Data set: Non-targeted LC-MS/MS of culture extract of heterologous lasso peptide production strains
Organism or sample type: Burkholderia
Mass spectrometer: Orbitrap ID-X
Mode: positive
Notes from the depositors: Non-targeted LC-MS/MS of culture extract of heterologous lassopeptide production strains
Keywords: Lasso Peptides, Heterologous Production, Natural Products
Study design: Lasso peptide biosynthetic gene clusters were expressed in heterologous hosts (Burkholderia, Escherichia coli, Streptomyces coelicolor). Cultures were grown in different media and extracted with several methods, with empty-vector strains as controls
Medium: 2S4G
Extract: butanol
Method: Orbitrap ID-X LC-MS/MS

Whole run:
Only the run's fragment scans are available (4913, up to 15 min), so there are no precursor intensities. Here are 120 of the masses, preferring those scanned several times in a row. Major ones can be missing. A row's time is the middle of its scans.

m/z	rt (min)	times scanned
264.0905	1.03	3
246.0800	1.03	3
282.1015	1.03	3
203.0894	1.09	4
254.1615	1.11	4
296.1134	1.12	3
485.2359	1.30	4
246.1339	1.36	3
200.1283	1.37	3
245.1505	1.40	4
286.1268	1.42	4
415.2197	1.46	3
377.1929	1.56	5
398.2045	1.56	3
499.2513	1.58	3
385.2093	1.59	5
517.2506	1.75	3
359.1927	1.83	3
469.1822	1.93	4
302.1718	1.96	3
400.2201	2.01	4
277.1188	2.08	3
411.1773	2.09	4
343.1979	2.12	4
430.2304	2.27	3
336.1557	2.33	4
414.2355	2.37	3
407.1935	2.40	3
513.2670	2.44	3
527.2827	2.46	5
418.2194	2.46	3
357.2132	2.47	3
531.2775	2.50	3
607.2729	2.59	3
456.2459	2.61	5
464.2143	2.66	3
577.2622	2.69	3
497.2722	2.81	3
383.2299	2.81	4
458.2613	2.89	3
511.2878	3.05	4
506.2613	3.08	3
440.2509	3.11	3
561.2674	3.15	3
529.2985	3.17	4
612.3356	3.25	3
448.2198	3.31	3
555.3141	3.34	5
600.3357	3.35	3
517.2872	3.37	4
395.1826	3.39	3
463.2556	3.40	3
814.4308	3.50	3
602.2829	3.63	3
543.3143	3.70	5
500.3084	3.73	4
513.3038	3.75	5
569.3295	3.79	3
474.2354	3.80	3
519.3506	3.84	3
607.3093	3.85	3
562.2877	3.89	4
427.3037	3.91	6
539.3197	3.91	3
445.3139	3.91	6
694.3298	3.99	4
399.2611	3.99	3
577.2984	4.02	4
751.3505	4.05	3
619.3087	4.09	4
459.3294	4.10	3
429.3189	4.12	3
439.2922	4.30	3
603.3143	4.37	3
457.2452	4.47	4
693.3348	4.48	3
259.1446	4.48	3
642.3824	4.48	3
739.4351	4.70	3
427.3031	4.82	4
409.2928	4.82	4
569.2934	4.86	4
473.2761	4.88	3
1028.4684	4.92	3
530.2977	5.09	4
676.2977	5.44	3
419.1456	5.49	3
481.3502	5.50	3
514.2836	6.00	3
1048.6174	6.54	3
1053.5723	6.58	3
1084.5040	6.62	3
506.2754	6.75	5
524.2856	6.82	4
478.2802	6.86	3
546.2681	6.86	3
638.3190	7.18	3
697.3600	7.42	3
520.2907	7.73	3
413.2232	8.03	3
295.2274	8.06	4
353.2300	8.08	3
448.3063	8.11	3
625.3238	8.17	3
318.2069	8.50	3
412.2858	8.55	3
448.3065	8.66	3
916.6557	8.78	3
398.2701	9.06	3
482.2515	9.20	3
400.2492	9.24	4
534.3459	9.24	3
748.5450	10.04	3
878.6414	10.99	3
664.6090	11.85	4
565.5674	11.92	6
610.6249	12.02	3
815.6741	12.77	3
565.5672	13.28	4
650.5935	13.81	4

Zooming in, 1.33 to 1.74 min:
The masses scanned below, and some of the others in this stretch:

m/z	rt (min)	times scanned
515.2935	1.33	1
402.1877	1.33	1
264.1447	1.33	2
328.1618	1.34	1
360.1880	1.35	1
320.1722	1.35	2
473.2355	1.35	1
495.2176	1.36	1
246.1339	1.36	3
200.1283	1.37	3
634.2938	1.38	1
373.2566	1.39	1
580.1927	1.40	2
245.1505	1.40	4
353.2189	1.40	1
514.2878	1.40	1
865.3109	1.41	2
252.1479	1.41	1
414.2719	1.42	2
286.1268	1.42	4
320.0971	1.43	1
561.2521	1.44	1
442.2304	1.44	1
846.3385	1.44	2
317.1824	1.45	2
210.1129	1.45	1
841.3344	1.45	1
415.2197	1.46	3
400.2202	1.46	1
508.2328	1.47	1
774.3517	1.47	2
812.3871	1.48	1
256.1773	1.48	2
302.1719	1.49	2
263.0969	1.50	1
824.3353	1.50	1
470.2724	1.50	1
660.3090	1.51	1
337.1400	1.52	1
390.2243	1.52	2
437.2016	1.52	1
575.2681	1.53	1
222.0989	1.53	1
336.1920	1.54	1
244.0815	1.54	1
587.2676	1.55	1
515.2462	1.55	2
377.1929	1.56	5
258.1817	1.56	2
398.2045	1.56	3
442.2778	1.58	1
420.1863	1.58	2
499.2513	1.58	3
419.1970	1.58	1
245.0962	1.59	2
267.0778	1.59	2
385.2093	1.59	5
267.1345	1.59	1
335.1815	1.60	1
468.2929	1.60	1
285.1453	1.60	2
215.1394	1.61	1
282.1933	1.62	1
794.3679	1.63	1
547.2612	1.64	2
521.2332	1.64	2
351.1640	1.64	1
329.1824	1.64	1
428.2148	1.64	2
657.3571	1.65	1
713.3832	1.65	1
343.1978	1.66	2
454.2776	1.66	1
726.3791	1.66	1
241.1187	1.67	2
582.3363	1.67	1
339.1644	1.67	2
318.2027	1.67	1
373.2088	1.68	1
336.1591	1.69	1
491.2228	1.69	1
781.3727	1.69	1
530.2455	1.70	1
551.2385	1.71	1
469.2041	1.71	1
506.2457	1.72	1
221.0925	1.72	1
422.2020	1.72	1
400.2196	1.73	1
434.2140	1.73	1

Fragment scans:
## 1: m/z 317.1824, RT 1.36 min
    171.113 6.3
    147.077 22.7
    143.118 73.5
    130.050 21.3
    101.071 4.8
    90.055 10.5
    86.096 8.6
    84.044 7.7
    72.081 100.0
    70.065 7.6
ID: C13H25N4O5+; most likely C13H24N4O5 as [M+H]+. No structure assigned.
Peak assignments: 70.065 = C4H8N+; 72.081 = C4H10N+; 84.044 = C4H6NO+; 86.096 = C5H12N+; 90.055 = C3H8NO2+; 101.071 = C4H9N2O+; 130.050 = C5H8NO3+; 143.118 = C7H15N2O+; 147.077 = C5H11N2O3+; 171.113 = C8H15N2O2+

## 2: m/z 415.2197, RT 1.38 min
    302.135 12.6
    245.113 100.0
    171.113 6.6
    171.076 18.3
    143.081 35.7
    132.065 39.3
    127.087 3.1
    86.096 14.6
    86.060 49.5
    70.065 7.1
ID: C18H31N4O7+; most likely C18H30N4O7 as [M+H]+. No structure assigned.
Peak assignments: 70.065 = C4H8N+; 86.060 = C4H8NO+; 86.096 = C5H12N+; 132.065 = C5H10NO3+; 143.081 = C6H11N2O2+; 171.076 = C7H11N2O3+; 171.113 = C8H15N2O2+; 245.113 = C10H17N2O5+; 302.135 = C12H20N3O6+
Chance of each structure for C18H30N4O7 [M+H]+: CCC(C)C(N)C(=O)NCC(=O)N1CC(O)CC1C(=O)N1CC(O)CC1C(=O)O (in silico): 16%; other: 84%

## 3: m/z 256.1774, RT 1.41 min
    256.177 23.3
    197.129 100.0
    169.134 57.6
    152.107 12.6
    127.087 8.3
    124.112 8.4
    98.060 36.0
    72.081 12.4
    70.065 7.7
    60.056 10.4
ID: The ion is C11H22N5O2+. Class: Carboxylic acids and derivatives.
Peak assignments: 70.065 = C4H8N+; 72.081 = C4H10N+; 98.060 = C5H8NO+; 124.112 = C8H14N+; 127.087 = C6H11N2O+; 152.107 = C9H14NO+; 169.134 = C9H17N2O+ (loss of C2H5N3O); 197.129 = C10H17N2O2+ (loss of CH5N3); 256.177 = C11H22N5O2+ precursor

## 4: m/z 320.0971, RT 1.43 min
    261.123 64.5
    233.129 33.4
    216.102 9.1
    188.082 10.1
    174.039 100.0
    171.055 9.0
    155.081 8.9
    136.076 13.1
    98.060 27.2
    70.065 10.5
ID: Losses from the precursor: C6H10O4 to 174.039. Fragments with one fitting formula: 155.081 C7H11N2O2+, 98.060 C5H8NO+, 70.065 C4H8N+.

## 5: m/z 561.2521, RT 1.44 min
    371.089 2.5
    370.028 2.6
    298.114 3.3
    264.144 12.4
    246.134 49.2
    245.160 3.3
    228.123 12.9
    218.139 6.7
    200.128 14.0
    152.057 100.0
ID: Best ion formula, uncertain: C22H37N6O11+. Another ion of the same compound would help confirm this.
Peak assignments: 152.057 = C5H6N5O+; 200.128 = C10H18NO3+; 218.139 = C10H20NO4+; 228.123 = C11H18NO4+; 246.134 = C11H20NO5+; 264.144 = C11H22NO6+

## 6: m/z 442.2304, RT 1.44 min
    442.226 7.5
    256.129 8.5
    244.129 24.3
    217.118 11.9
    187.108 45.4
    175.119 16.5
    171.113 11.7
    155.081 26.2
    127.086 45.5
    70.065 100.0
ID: C19H32N5O7+; most likely C19H31N5O7 as [M+H]+. No structure assigned. Class: Polypeptides.
Peak assignments: 70.065 = C4H8N+; 127.086 = C6H11N2O+; 155.081 = C7H11N2O2+; 171.113 = C8H15N2O2+; 175.119 = C6H15N4O2+; 187.108 = C8H15N2O3+; 217.118 = C9H17N2O4+; 244.129 = C10H18N3O4+; 256.129 = C11H18N3O4+; 442.226 = C19H32N5O7+ precursor

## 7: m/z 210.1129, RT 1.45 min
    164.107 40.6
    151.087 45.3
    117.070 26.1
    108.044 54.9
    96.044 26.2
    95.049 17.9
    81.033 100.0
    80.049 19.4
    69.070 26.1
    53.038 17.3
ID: C11H16NO3+; most likely C11H15NO3 as [M+H]+. No structure assigned.
Peak assignments: 53.038 = C4H5+; 69.070 = C5H9+; 80.049 = C5H6N+; 81.033 = C5H5O+; 95.049 = C6H7O+; 96.044 = C5H6NO+; 108.044 = C6H6NO+; 117.070 = C9H9+ (loss of C2H7NO3); 164.107 = C10H14NO+ (loss of CH2O2)

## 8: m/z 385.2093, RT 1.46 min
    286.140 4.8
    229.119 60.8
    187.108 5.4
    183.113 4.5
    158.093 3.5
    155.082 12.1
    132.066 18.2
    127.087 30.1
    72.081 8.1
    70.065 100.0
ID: C17H29N4O6+; most likely C17H28N4O6 as [M+H]+. No structure assigned.
Peak assignments: 70.065 = C4H8N+; 72.081 = C4H10N+; 127.087 = C6H11N2O+; 132.066 = C5H10NO3+; 155.082 = C7H11N2O2+; 183.113 = C9H15N2O2+; 187.108 = C8H15N2O3+; 229.119 = C10H17N2O4+; 286.140 = C12H20N3O5+ (loss of C5H9NO)
Chance of each structure for C17H28N4O6 [M+H]+: CC(C)C(N)C(=O)NCC(=O)N1CCCC1C(=O)N1CC(O)CC1C(=O)O (in silico): 19%; other: 81%

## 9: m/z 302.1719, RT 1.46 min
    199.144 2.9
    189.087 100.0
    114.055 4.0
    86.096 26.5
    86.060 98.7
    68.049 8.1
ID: C13H24N3O5+; most likely C13H23N3O5 as [M+H]+. No structure assigned. Class: Carboxylic acids and derivatives.
Peak assignments: 68.049 = C4H6N+; 86.060 = C4H8NO+; 86.096 = C5H12N+; 189.087 = C7H13N2O4+
Chance of each structure for C13H23N3O5 [M+H]+: CC(C)CC(N)C(=O)N1CC(O)CC1C(=O)NCC(=O)O (in silico): 9%; CCC(C)C(N)C(=O)N1CC(O)CC1C(=O)NCC(=O)O (in silico): 6%; other: 85%

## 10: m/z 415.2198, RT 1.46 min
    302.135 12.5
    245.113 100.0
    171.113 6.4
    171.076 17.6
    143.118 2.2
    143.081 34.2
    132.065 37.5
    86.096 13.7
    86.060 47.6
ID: C18H31N4O7+; most likely C18H30N4O7 as [M+H]+. No structure assigned.
Peak assignments: 86.060 = C4H8NO+; 86.096 = C5H12N+; 132.065 = C5H10NO3+; 143.081 = C6H11N2O2+; 171.076 = C7H11N2O3+; 171.113 = C8H15N2O2+; 245.113 = C10H17N2O5+; 302.135 = C12H20N3O6+
Chance of each structure for C18H30N4O7 [M+H]+: CCC(C)C(N)C(=O)NCC(=O)N1CC(O)CC1C(=O)N1CC(O)CC1C(=O)O (in silico): 16%; other: 84%

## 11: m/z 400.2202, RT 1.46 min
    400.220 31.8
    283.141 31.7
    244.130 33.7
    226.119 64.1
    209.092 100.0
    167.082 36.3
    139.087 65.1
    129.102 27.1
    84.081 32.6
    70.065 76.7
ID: C17H30N5O6+; most likely C17H29N5O6 as [M+H]+. No structure assigned.
Peak assignments: 70.065 = C4H8N+; 84.081 = C5H10N+; 129.102 = C6H13N2O+; 139.087 = C7H11N2O+; 167.082 = C8H11N2O2+; 209.092 = C10H13N2O3+; 226.119 = C10H16N3O3+; 244.130 = C10H18N3O4+; 283.141 = C12H19N4O4+; 400.220 = C17H30N5O6+ precursor

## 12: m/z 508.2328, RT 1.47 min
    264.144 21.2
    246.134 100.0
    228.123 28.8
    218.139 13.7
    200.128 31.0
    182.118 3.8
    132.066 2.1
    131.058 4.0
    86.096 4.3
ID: Tentative formulas, best first: C29H34NO7+, score 0.68; C21H38N3O9S+, score 0.14. If C29H34NO7+: assigned ions: 264.144 C11H22NO6+, 246.134 C11H20NO5+, 228.123 C11H18NO4+, 218.139 C10H20NO4+, 200.128 C10H18NO3+, 86.096 C5H12N+.

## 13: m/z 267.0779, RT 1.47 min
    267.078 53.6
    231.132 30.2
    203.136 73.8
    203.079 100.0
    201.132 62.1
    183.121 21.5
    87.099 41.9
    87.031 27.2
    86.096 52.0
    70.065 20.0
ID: Best ion formula, uncertain: C10H16N2NaO3S+. Another ion of the same compound would help confirm this.

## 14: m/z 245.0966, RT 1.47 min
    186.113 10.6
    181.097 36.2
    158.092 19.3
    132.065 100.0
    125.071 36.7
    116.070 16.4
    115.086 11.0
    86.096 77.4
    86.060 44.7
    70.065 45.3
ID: C10H17N2O3S+; most likely C10H16N2O3S as [M+H]+. No structure assigned.
Peak assignments: 70.065 = C4H8N+; 86.060 = C4H8NO+; 86.096 = C5H12N+; 115.086 = C5H11N2O+; 116.070 = C5H10NO2+; 125.071 = C6H9N2O+; 132.065 = C5H10NO3+; 181.097 = C9H13N2O2+ (loss of CH4OS); 186.113 = C9H16NO3+ (loss of CHNS)

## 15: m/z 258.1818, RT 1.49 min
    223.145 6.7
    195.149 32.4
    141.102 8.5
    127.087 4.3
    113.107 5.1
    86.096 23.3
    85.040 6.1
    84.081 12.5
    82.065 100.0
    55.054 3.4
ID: Best ion formula, uncertain: C12H24N3O3+. Class: Carboxylic acids and derivatives.
Peak assignments: 82.065 = C5H8N+; 84.081 = C5H10N+; 85.040 = C3H5N2O+; 86.096 = C5H12N+; 113.107 = C6H13N2+; 127.087 = C6H11N2O+; 141.102 = C7H13N2O+; 195.149 = C11H19N2O+ (loss of CH5NO2); 223.145 = C12H19N2O2+ (loss of H2O + NH3)

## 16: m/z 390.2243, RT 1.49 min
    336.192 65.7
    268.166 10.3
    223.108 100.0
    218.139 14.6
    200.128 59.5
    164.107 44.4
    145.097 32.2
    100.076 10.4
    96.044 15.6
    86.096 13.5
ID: Tentative formulas, best first: C17H32N3O7+, score 0.23. Losses from the precursor: 3 H2O to 336.192. Fragments with one fitting formula: 164.107 C10H14NO+, 145.097 C6H13N2O2+, 100.076 C5H10NO+, 96.044 C5H6NO+, 86.096 C5H12N+.

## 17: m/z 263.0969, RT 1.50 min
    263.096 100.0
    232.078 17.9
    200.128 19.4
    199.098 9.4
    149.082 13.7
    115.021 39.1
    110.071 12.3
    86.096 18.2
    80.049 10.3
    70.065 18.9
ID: C12H14N4OS, seen as [M+H]+; assigned to Thiochrome, CC1=C(CCO)SC2=Nc3nc(C)ncc3CN21. Class: Diazines.
Peak assignments: 70.065 = C4H8N+; 80.049 = C5H6N+; 110.071 = C5H8N3+; 115.021 = C5H7OS+; 149.082 = C7H9N4+; 199.098 = C11H11N4+ (loss of CH4OS); 232.078 = C11H12N4S+•; 263.096 = C12H15N4OS+ precursor
Chance of each structure for C12H14N4OS [M+H]+: Thiochrome, CC1=C(CCO)SC2=Nc3nc(C)ncc3CN21: 100%; other: 0%

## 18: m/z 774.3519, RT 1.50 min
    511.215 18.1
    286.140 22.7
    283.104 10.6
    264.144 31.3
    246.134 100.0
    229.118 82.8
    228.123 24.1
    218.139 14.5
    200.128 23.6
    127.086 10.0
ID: Fragments with one fitting formula: 127.086 C6H11N2O+.

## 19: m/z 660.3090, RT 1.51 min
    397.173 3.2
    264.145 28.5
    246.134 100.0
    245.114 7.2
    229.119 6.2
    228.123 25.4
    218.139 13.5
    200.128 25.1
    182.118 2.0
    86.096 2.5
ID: No annotation.

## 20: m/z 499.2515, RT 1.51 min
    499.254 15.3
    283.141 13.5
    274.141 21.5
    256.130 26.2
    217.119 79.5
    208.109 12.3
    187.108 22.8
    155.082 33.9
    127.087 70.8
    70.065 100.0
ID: C21H35N6O8+; most likely C21H34N6O8 as [M+H]+. No structure assigned. Class: Polypeptides.
Peak assignments: 70.065 = C4H8N+; 127.087 = C6H11N2O+; 155.082 = C7H11N2O2+; 187.108 = C8H15N2O3+; 208.109 = C10H14N3O2+; 256.130 = C11H18N3O4+; 283.141 = C14H21NO5+•; 499.254 = C21H35N6O8+ precursor
Chance of each structure for C21H34N6O8 [M+H]+: CC(NC(=O)C1CCCN1C(=O)CN)C(=O)NCC(=O)N1CCCC1C(=O)NC(C(=O)O)C(C)O (in silico): 11%; other: 89%

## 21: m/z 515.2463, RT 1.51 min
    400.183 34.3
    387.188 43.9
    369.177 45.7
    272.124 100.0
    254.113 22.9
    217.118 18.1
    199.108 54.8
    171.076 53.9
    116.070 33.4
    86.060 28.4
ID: C21H35N6O9+; most likely C21H34N6O9 as [M+H]+. No structure assigned.
Peak assignments: 86.060 = C4H8NO+; 116.070 = C5H10NO2+; 171.076 = C7H11N2O3+; 199.108 = C9H15N2O3+; 217.118 = C9H17N2O4+; 254.113 = C11H16N3O4+; 272.124 = C11H18N3O5+; 369.177 = C16H25N4O6+; 387.188 = C16H27N4O7+; 400.183 = C16H26N5O7+

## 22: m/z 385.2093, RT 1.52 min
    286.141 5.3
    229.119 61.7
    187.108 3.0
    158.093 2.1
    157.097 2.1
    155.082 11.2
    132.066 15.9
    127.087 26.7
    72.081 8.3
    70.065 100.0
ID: C17H29N4O6+; most likely C17H28N4O6 as [M+H]+. No structure assigned.
Peak assignments: 70.065 = C4H8N+; 72.081 = C4H10N+; 127.087 = C6H11N2O+; 132.066 = C5H10NO3+; 155.082 = C7H11N2O2+; 229.119 = C10H17N2O4+; 286.141 = C12H20N3O5+ (loss of C5H9NO)
Chance of each structure for C17H28N4O6 [M+H]+: CC(C)C(N)C(=O)NCC(=O)N1CCCC1C(=O)N1CC(O)CC1C(=O)O (in silico): 19%; other: 81%

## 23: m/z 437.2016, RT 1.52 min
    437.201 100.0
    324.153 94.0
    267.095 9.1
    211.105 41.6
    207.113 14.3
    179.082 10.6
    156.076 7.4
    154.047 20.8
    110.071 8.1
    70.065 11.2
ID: Comes out with scan 2, and together they fit one molecule, C18H30N4O7, as [M+H]+ there and [M+Na]+ here. From this scan alone: Tentative formulas, best first: C18H30N4NaO7+, score 0.10. Fragments with one fitting formula: 156.076 C6H10N3O2+, 110.071 C5H8N3+, 70.065 C4H8N+.

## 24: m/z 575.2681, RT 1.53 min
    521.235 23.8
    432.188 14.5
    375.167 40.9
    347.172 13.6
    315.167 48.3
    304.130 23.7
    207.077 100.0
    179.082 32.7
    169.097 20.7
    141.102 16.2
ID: Losses from the precursor: 3 H2O to 521.235. Fragments with one fitting formula: 169.097 C8H13N2O2+, 141.102 C7H13N2O+.

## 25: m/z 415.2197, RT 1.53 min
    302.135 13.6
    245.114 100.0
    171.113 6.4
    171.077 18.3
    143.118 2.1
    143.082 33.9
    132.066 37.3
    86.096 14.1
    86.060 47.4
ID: C18H31N4O7+; most likely C18H30N4O7 as [M+H]+. No structure assigned.
Peak assignments: 86.060 = C4H8NO+; 86.096 = C5H12N+; 132.066 = C5H10NO3+; 143.082 = C6H11N2O2+; 171.077 = C7H11N2O3+; 171.113 = C8H15N2O2+; 245.114 = C10H17N2O5+; 302.135 = C12H20N3O6+
Chance of each structure for C18H30N4O7 [M+H]+: CCC(C)C(N)C(=O)NCC(=O)N1CC(O)CC1C(=O)N1CC(O)CC1C(=O)O (in silico): 16%; other: 84%

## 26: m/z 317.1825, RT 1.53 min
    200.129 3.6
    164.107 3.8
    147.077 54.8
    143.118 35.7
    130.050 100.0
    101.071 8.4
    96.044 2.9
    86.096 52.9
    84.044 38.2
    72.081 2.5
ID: C13H25N4O5+; most likely C13H24N4O5 as [M+H]+. No structure assigned.
Peak assignments: 84.044 = C4H6NO+; 86.096 = C5H12N+; 101.071 = C4H9N2O+; 130.050 = C5H8NO3+; 143.118 = C7H15N2O+; 147.077 = C5H11N2O3+
Chance of each structure for C13H24N4O5 [M+H]+: Gly-Leu-Gln, CC(C)CC(NC(=O)CN)C(=O)NC(CCC(N)=O)C(=O)O: 17%; Gly-Ile-Gln, CCC(C)C(NC(=O)CN)C(=O)NC(CCC(N)=O)C(=O)O: 12%; other: 71%

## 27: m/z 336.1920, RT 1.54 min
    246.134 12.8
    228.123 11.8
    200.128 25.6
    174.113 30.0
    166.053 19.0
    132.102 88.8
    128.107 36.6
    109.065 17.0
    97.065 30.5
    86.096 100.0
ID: Best ion formula, uncertain: C17H26N3O4+. Another ion of the same compound would help confirm this.
Peak assignments: 86.096 = C5H12N+; 97.065 = C6H9O+; 109.065 = C7H9O+; 128.107 = C7H14NO+; 132.102 = C6H14NO2+; 166.053 = C11H6N2+•; 174.113 = C8H16NO3+; 200.128 = C10H18NO3+; 228.123 = C11H18NO4+

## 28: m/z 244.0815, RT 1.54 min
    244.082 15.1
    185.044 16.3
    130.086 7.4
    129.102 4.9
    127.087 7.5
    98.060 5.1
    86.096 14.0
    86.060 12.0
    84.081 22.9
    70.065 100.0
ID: Best ion formula, uncertain: C10H14NO6+. Another ion of the same compound would help confirm this.
Peak assignments: 70.065 = C4H8N+; 84.081 = C5H10N+; 86.060 = C4H8NO+; 98.060 = C5H8NO+; 130.086 = C6H12NO2+; 185.044 = C8H9O5+ (loss of C2H5NO); 244.082 = C10H14NO6+ precursor

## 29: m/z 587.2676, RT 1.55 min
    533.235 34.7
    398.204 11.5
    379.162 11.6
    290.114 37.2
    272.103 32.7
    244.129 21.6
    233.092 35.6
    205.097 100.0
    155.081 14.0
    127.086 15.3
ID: Losses from the precursor: 3 H2O to 533.235. Fragments with one fitting formula: 155.081 C7H11N2O2+, 127.086 C6H11N2O+.

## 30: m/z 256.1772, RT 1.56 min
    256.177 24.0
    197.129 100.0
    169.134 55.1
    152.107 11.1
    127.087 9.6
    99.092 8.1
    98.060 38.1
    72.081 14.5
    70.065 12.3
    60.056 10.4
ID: C11H22N5O2+; most likely C11H21N5O2 as [M+H]+. No structure assigned. Class: Carboxylic acids and derivatives.
Peak assignments: 70.065 = C4H8N+; 72.081 = C4H10N+; 98.060 = C5H8NO+; 99.092 = C5H11N2+; 127.087 = C6H11N2O+; 152.107 = C9H14NO+; 169.134 = C9H17N2O+ (loss of C2H5N3O); 197.129 = C10H17N2O2+ (loss of CH5N3); 256.177 = C11H22N5O2+ precursor
Chance of each structure for C11H21N5O2 [M+H]+: CC(C)C1NC(=O)C(CCCNC(=N)N)NC1=O (in silico): 20%; other: 80%

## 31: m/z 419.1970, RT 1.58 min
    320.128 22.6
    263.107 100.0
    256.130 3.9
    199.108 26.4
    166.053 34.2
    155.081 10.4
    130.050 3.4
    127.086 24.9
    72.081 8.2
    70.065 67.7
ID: Tentative formulas, best first: C25H27N2O4+, score 0.76. If right, neutral C25H26N2O4, [M+H]+. If C25H27N2O4+: assigned ions: 320.128 C20H18NO3+, 263.107 C18H15O2+, 199.108 C9H15N2O3+, 155.081 C7H11N2O2+, 127.086 C6H11N2O+, 72.081 C4H10N+, 70.065 C4H8N+.

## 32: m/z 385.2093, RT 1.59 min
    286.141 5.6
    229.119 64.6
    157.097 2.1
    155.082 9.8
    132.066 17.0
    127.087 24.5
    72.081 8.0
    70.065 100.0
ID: C17H29N4O6+; most likely C17H28N4O6 as [M+H]+. No structure assigned.
Peak assignments: 70.065 = C4H8N+; 72.081 = C4H10N+; 127.087 = C6H11N2O+; 132.066 = C5H10NO3+; 155.082 = C7H11N2O2+; 229.119 = C10H17N2O4+; 286.141 = C12H20N3O5+ (loss of C5H9NO)
Chance of each structure for C17H28N4O6 [M+H]+: CC(C)C(N)C(=O)NCC(=O)N1CCCC1C(=O)N1CC(O)CC1C(=O)O (in silico): 19%; other: 81%

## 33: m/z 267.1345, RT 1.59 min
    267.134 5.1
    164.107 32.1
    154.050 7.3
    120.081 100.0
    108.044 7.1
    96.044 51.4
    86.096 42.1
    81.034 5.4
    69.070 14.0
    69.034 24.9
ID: Best ion formula, uncertain: C13H19N2O4+. The call may need more than this one scan.
Peak assignments: 69.034 = C4H5O+; 69.070 = C5H9+; 81.034 = C5H5O+; 86.096 = C5H12N+; 96.044 = C5H6NO+; 108.044 = C6H6NO+; 120.081 = C8H10N+; 154.050 = C7H8NO3+; 164.107 = C10H14NO+; 267.134 = C13H19N2O4+ precursor
Chance of each structure for C13H18N2O4 [M+H]+: COC(=O)C(Cc1ccc(O)cc1)NC(=O)C(C)N: 25%; other: 75%

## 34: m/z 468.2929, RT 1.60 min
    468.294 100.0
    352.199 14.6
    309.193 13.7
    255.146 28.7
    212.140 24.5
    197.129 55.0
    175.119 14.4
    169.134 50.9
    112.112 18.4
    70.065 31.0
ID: C21H38N7O5+; most likely C21H37N7O5 as [M+H]+. No structure assigned.
Peak assignments: 70.065 = C4H8N+; 112.112 = C7H14N+; 169.134 = C9H17N2O+; 175.119 = C6H15N4O2+; 197.129 = C10H17N2O2+; 212.140 = C10H18N3O2+; 255.146 = C11H19N4O3+; 309.193 = C15H25N4O3+; 352.199 = C16H26N5O4+; 468.294 = C21H38N7O5+ precursor

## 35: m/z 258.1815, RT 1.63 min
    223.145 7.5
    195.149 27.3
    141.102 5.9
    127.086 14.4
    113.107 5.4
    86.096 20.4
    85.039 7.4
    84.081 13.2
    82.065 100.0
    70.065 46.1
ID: Best ion formula, uncertain: C12H24N3O3+. Class: Carboxylic acids and derivatives.
Peak assignments: 70.065 = C4H8N+; 82.065 = C5H8N+; 84.081 = C5H10N+; 85.039 = C3H5N2O+; 86.096 = C5H12N+; 113.107 = C6H13N2+; 127.086 = C6H11N2O+; 141.102 = C7H13N2O+; 195.149 = C11H19N2O+ (loss of CH5NO2); 223.145 = C12H19N2O2+ (loss of H2O + NH3)

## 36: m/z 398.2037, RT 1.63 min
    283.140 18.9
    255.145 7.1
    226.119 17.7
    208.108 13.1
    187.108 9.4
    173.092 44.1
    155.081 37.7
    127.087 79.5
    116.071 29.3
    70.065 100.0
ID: [M+H]+ of C17H27N5O6; probably CC(NC(=O)C1CCCN1C(=O)CN)C(=O)NCC(=O)N1CCCC1C(=O)O or a near isomer. Class: Polypeptides.
Peak assignments: 70.065 = C4H8N+; 116.071 = C5H10NO2+; 127.087 = C6H11N2O+; 155.081 = C7H11N2O2+; 173.092 = C7H13N2O3+; 187.108 = C8H15N2O3+; 208.108 = C10H14N3O2+; 226.119 = C10H16N3O3+; 255.145 = C11H19N4O3+; 283.140 = C12H19N4O4+

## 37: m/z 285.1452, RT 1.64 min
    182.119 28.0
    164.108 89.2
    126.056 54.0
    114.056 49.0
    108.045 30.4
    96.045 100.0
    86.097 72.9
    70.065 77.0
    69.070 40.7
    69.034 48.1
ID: Best ion formula, uncertain: C13H21N2O5+. Another ion of the same compound would help confirm this.
Peak assignments: 69.034 = C4H5O+; 69.070 = C5H9+; 70.065 = C4H8N+; 86.097 = C5H12N+; 96.045 = C5H6NO+; 108.045 = C6H6NO+; 114.056 = C5H8NO2+; 126.056 = C6H8NO2+

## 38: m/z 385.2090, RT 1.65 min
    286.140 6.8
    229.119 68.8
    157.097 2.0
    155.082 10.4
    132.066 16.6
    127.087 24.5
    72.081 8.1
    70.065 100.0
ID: C17H29N4O6+; most likely C17H28N4O6 as [M+H]+. No structure assigned.
Peak assignments: 70.065 = C4H8N+; 72.081 = C4H10N+; 127.087 = C6H11N2O+; 132.066 = C5H10NO3+; 155.082 = C7H11N2O2+; 229.119 = C10H17N2O4+; 286.140 = C12H20N3O5+ (loss of C5H9NO)
Chance of each structure for C17H28N4O6 [M+H]+: CC(C)C(N)C(=O)NCC(=O)N1CCCC1C(=O)N1CC(O)CC1C(=O)O (in silico): 19%; other: 81%

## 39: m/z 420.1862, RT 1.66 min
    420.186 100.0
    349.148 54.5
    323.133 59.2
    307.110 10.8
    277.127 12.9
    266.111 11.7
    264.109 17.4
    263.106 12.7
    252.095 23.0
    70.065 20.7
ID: Appears at about the same time as scan 36, and the two masses fit one molecule, C17H27N5O6, as [M+H]+ there and [M+Na]+ here. [M+Na]+ of C17H27N5O6; probably CC(NC(=O)C1CCCN1C(=O)CN)C(=O)NCC(=O)N1CCCC1C(=O)O or a near isomer. Class: Polypeptides. Another ion of the same compound would help confirm this.
Peak assignments: 70.065 = C4H8N+; 252.095 = C9H15N3NaO4+; 263.106 = C16H13N3O+•; 264.109 = C11H14N5O3+; 266.111 = C10H17N3NaO4+; 277.127 = C11H18N4NaO3+; 323.133 = C12H20N4NaO5+ (loss of C5H7NO); 349.148 = C14H22N4NaO5+ (loss of C3H5NO); 420.186 = C17H27N5NaO6+ precursor

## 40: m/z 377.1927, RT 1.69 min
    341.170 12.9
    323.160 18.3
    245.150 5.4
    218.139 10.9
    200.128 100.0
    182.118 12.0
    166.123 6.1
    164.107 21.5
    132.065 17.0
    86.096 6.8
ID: C16H29N2O8+; most likely C16H28N2O8 as [M+H]+. No structure assigned.
Peak assignments: 86.096 = C5H12N+; 132.065 = C5H10NO3+; 164.107 = C10H14NO+; 166.123 = C10H16NO+; 182.118 = C10H16NO2+; 200.128 = C10H18NO3+; 218.139 = C10H20NO4+; 245.150 = C11H21N2O4+; 323.160 = C16H23N2O5+ (loss of 3 H2O); 341.170 = C16H25N2O6+ (loss of 2 H2O)

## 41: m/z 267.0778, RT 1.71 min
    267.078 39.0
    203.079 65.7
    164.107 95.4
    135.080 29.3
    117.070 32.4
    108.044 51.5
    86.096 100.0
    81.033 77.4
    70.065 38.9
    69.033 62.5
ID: This mass peaks at the same time as that of scan 14, and together they fit one molecule, C10H16N2O3S, as [M+H]+ there and [M+Na]+ here. [M+Na]+ of C10H16N2O3S; a weak lead is Cyclo(L-Pro-OMet), C[S+]([O-])CCC1NC(=O)C2CCCN2C1=O or something close to it. Class: Carboxylic acids and derivatives. Another ion of the same compound would help confirm this.
Peak assignments: 69.033 = C4H5O+; 70.065 = C4H8N+; 81.033 = C5H5O+; 86.096 = C5H12N+; 108.044 = C6H6NO+; 117.070 = C9H9+; 135.080 = C9H11O+; 164.107 = C10H14NO+; 203.079 = C9H12N2NaO2+ (loss of CH4OS); 267.078 = C10H16N2NaO3S+ precursor

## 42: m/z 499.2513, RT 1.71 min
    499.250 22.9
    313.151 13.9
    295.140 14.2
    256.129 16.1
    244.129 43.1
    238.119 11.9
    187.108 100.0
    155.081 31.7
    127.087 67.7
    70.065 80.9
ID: C21H35N6O8+; most likely C21H34N6O8 as [M+H]+. No structure assigned. Class: Polypeptides.
Peak assignments: 70.065 = C4H8N+; 127.087 = C6H11N2O+; 155.081 = C7H11N2O2+; 187.108 = C8H15N2O3+; 238.119 = C11H16N3O3+; 244.129 = C10H18N3O4+; 256.129 = C11H18N3O4+; 295.140 = C13H19N4O4+; 313.151 = C13H21N4O5+; 499.250 = C21H35N6O8+ precursor
Chance of each structure for C21H34N6O8 [M+H]+: CC(NC(=O)C1CCCN1C(=O)CNC(=O)C(NC(=O)C1CCCN1C(=O)CN)C(C)O)C(=O)O (in silico): 18%; other: 82%

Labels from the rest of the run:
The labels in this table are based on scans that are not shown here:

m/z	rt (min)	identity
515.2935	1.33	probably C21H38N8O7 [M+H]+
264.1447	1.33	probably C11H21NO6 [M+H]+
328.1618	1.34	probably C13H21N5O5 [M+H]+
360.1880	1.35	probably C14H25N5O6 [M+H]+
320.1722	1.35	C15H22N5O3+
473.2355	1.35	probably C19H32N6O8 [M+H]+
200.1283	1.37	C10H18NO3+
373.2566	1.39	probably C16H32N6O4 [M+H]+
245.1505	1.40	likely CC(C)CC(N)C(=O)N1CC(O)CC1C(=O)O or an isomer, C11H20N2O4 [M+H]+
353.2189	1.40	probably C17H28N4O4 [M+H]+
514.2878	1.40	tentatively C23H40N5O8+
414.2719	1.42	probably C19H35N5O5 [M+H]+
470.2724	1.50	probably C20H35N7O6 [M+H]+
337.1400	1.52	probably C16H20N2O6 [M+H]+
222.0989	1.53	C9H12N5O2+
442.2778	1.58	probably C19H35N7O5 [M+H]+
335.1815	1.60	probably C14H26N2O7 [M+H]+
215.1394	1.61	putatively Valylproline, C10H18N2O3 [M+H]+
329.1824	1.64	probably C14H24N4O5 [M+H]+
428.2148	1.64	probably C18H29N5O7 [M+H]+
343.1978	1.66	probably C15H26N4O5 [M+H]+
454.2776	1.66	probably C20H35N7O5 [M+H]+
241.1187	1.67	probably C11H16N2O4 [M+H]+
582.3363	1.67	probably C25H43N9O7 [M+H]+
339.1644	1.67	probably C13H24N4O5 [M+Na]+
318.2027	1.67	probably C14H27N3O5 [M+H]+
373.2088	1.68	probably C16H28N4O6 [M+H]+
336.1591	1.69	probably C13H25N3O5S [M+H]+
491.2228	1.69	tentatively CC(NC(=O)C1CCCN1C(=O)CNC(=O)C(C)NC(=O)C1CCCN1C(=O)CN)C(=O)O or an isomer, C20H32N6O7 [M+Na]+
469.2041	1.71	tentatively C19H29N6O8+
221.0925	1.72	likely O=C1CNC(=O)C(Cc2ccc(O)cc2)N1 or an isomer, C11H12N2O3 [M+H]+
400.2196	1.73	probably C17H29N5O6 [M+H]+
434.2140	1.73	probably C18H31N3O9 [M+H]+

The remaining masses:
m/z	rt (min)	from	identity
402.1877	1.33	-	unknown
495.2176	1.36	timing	probably [M+Na]+ of the molecule that gives 473.2355 (C19H32N6O8)
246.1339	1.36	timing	probably [M+H-H2O]+ of the molecule that gives 264.1447 (C11H21NO6)
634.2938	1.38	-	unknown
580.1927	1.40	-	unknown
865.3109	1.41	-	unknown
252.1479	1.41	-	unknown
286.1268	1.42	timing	probably [M+Na]+ of the molecule that gives 264.1447 (C11H21NO6)
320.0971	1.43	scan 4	unknown
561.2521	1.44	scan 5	tentatively C22H37N6O11+
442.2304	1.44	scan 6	probably C19H31N5O7 [M+H]+
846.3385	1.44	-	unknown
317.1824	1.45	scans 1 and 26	probably C13H24N4O5 [M+H]+
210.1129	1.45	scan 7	probably C11H15NO3 [M+H]+
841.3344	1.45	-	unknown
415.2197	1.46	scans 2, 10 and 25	probably C18H30N4O7 [M+H]+
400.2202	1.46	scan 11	probably C17H29N5O6 [M+H]+
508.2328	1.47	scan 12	unknown
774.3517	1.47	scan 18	unknown
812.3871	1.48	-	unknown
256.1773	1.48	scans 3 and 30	probably C11H21N5O2 [M+H]+
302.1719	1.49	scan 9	probably C13H23N3O5 [M+H]+
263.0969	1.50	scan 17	Thiochrome, C12H14N4OS [M+H]+
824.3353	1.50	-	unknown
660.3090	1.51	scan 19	unknown
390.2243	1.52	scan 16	unknown
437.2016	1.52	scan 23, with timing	probably [M+Na]+ of the molecule that gives 415.2197 (C18H30N4O7)
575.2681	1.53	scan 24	unknown
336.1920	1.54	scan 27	tentatively C17H26N3O4+
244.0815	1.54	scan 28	tentatively C10H14NO6+
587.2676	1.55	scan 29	unknown
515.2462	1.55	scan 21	probably C21H34N6O9 [M+H]+
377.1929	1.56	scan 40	probably C16H28N2O8 [M+H]+
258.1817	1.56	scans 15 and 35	tentatively C12H24N3O3+
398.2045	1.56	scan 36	likely CC(NC(=O)C1CCCN1C(=O)CN)C(=O)NCC(=O)N1CCCC1C(=O)O or an isomer, C17H27N5O6 [M+H]+
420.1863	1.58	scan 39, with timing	probably [M+Na]+ of the molecule that gives 398.2045 (C17H27N5O6)
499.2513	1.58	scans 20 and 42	probably C21H34N6O8 [M+H]+
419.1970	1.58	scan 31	unknown
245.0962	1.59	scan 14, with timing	probably [M+H]+ of the molecule that gives 267.0778 (tentatively Cyclo(L-Pro-OMet) or an isomer)
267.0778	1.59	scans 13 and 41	tentatively Cyclo(L-Pro-OMet) or an isomer, C10H16N2O3S [M+Na]+
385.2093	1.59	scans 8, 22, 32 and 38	probably C17H28N4O6 [M+H]+
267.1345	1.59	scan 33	tentatively C13H19N2O4+
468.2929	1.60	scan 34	probably C21H37N7O5 [M+H]+
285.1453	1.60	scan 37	tentatively C13H21N2O5+
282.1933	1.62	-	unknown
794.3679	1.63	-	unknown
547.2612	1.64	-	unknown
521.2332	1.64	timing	probably [M+Na]+ of the molecule that gives 499.2513 (C21H34N6O8)
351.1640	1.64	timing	probably [M+Na]+ of the molecule that gives 329.1824 (C14H24N4O5)
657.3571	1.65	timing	probably [2M+H]+ of the molecule that gives 329.1824 (C14H24N4O5)
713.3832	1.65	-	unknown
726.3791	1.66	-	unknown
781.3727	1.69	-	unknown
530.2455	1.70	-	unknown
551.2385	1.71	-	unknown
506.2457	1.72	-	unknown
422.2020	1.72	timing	probably [M+Na]+ of the molecule that gives 400.2196 (C17H29N5O6)

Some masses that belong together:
- At 1.33 min, 3 masses probably come from one molecule, C11H21NO6: 264.1447 [M+H]+, 286.1268 [M+Na]+ and 246.1339 [M+H-H2O]+.
- At 1.35 min, 2 masses probably come from one molecule, C19H32N6O8: 473.2355 [M+H]+ and 495.2176 [M+Na]+.
- At 1.46 min, 2 masses probably come from one molecule, C18H30N4O7: 415.2197 [M+H]+ and 437.2016 [M+Na]+.
- At 1.56 min, 2 masses probably come from one molecule, likely CC(NC(=O)C1CCCN1C(=O)CN)C(=O)NCC(=O)N1CCCC1C(=O)O or an isomer (C17H27N5O6): 398.2045 [M+H]+ and 420.1863 [M+Na]+.
- At 1.58 min, 2 masses probably come from one molecule, C21H34N6O8: 499.2513 [M+H]+ and 521.2332 [M+Na]+.
- At 1.59 min, 2 masses probably come from one molecule, tentatively Cyclo(L-Pro-OMet) or an isomer (C10H16N2O3S): 267.0778 [M+Na]+ and 245.0962 [M+H]+.
- At 1.64 min, 3 masses probably come from one molecule, C14H24N4O5: 329.1824 [M+H]+, 351.1640 [M+Na]+ and 657.3571 [2M+H]+.
- At 1.73 min, 2 masses probably come from one molecule, C17H29N5O6: 400.2196 [M+H]+ and 422.2020 [M+Na]+.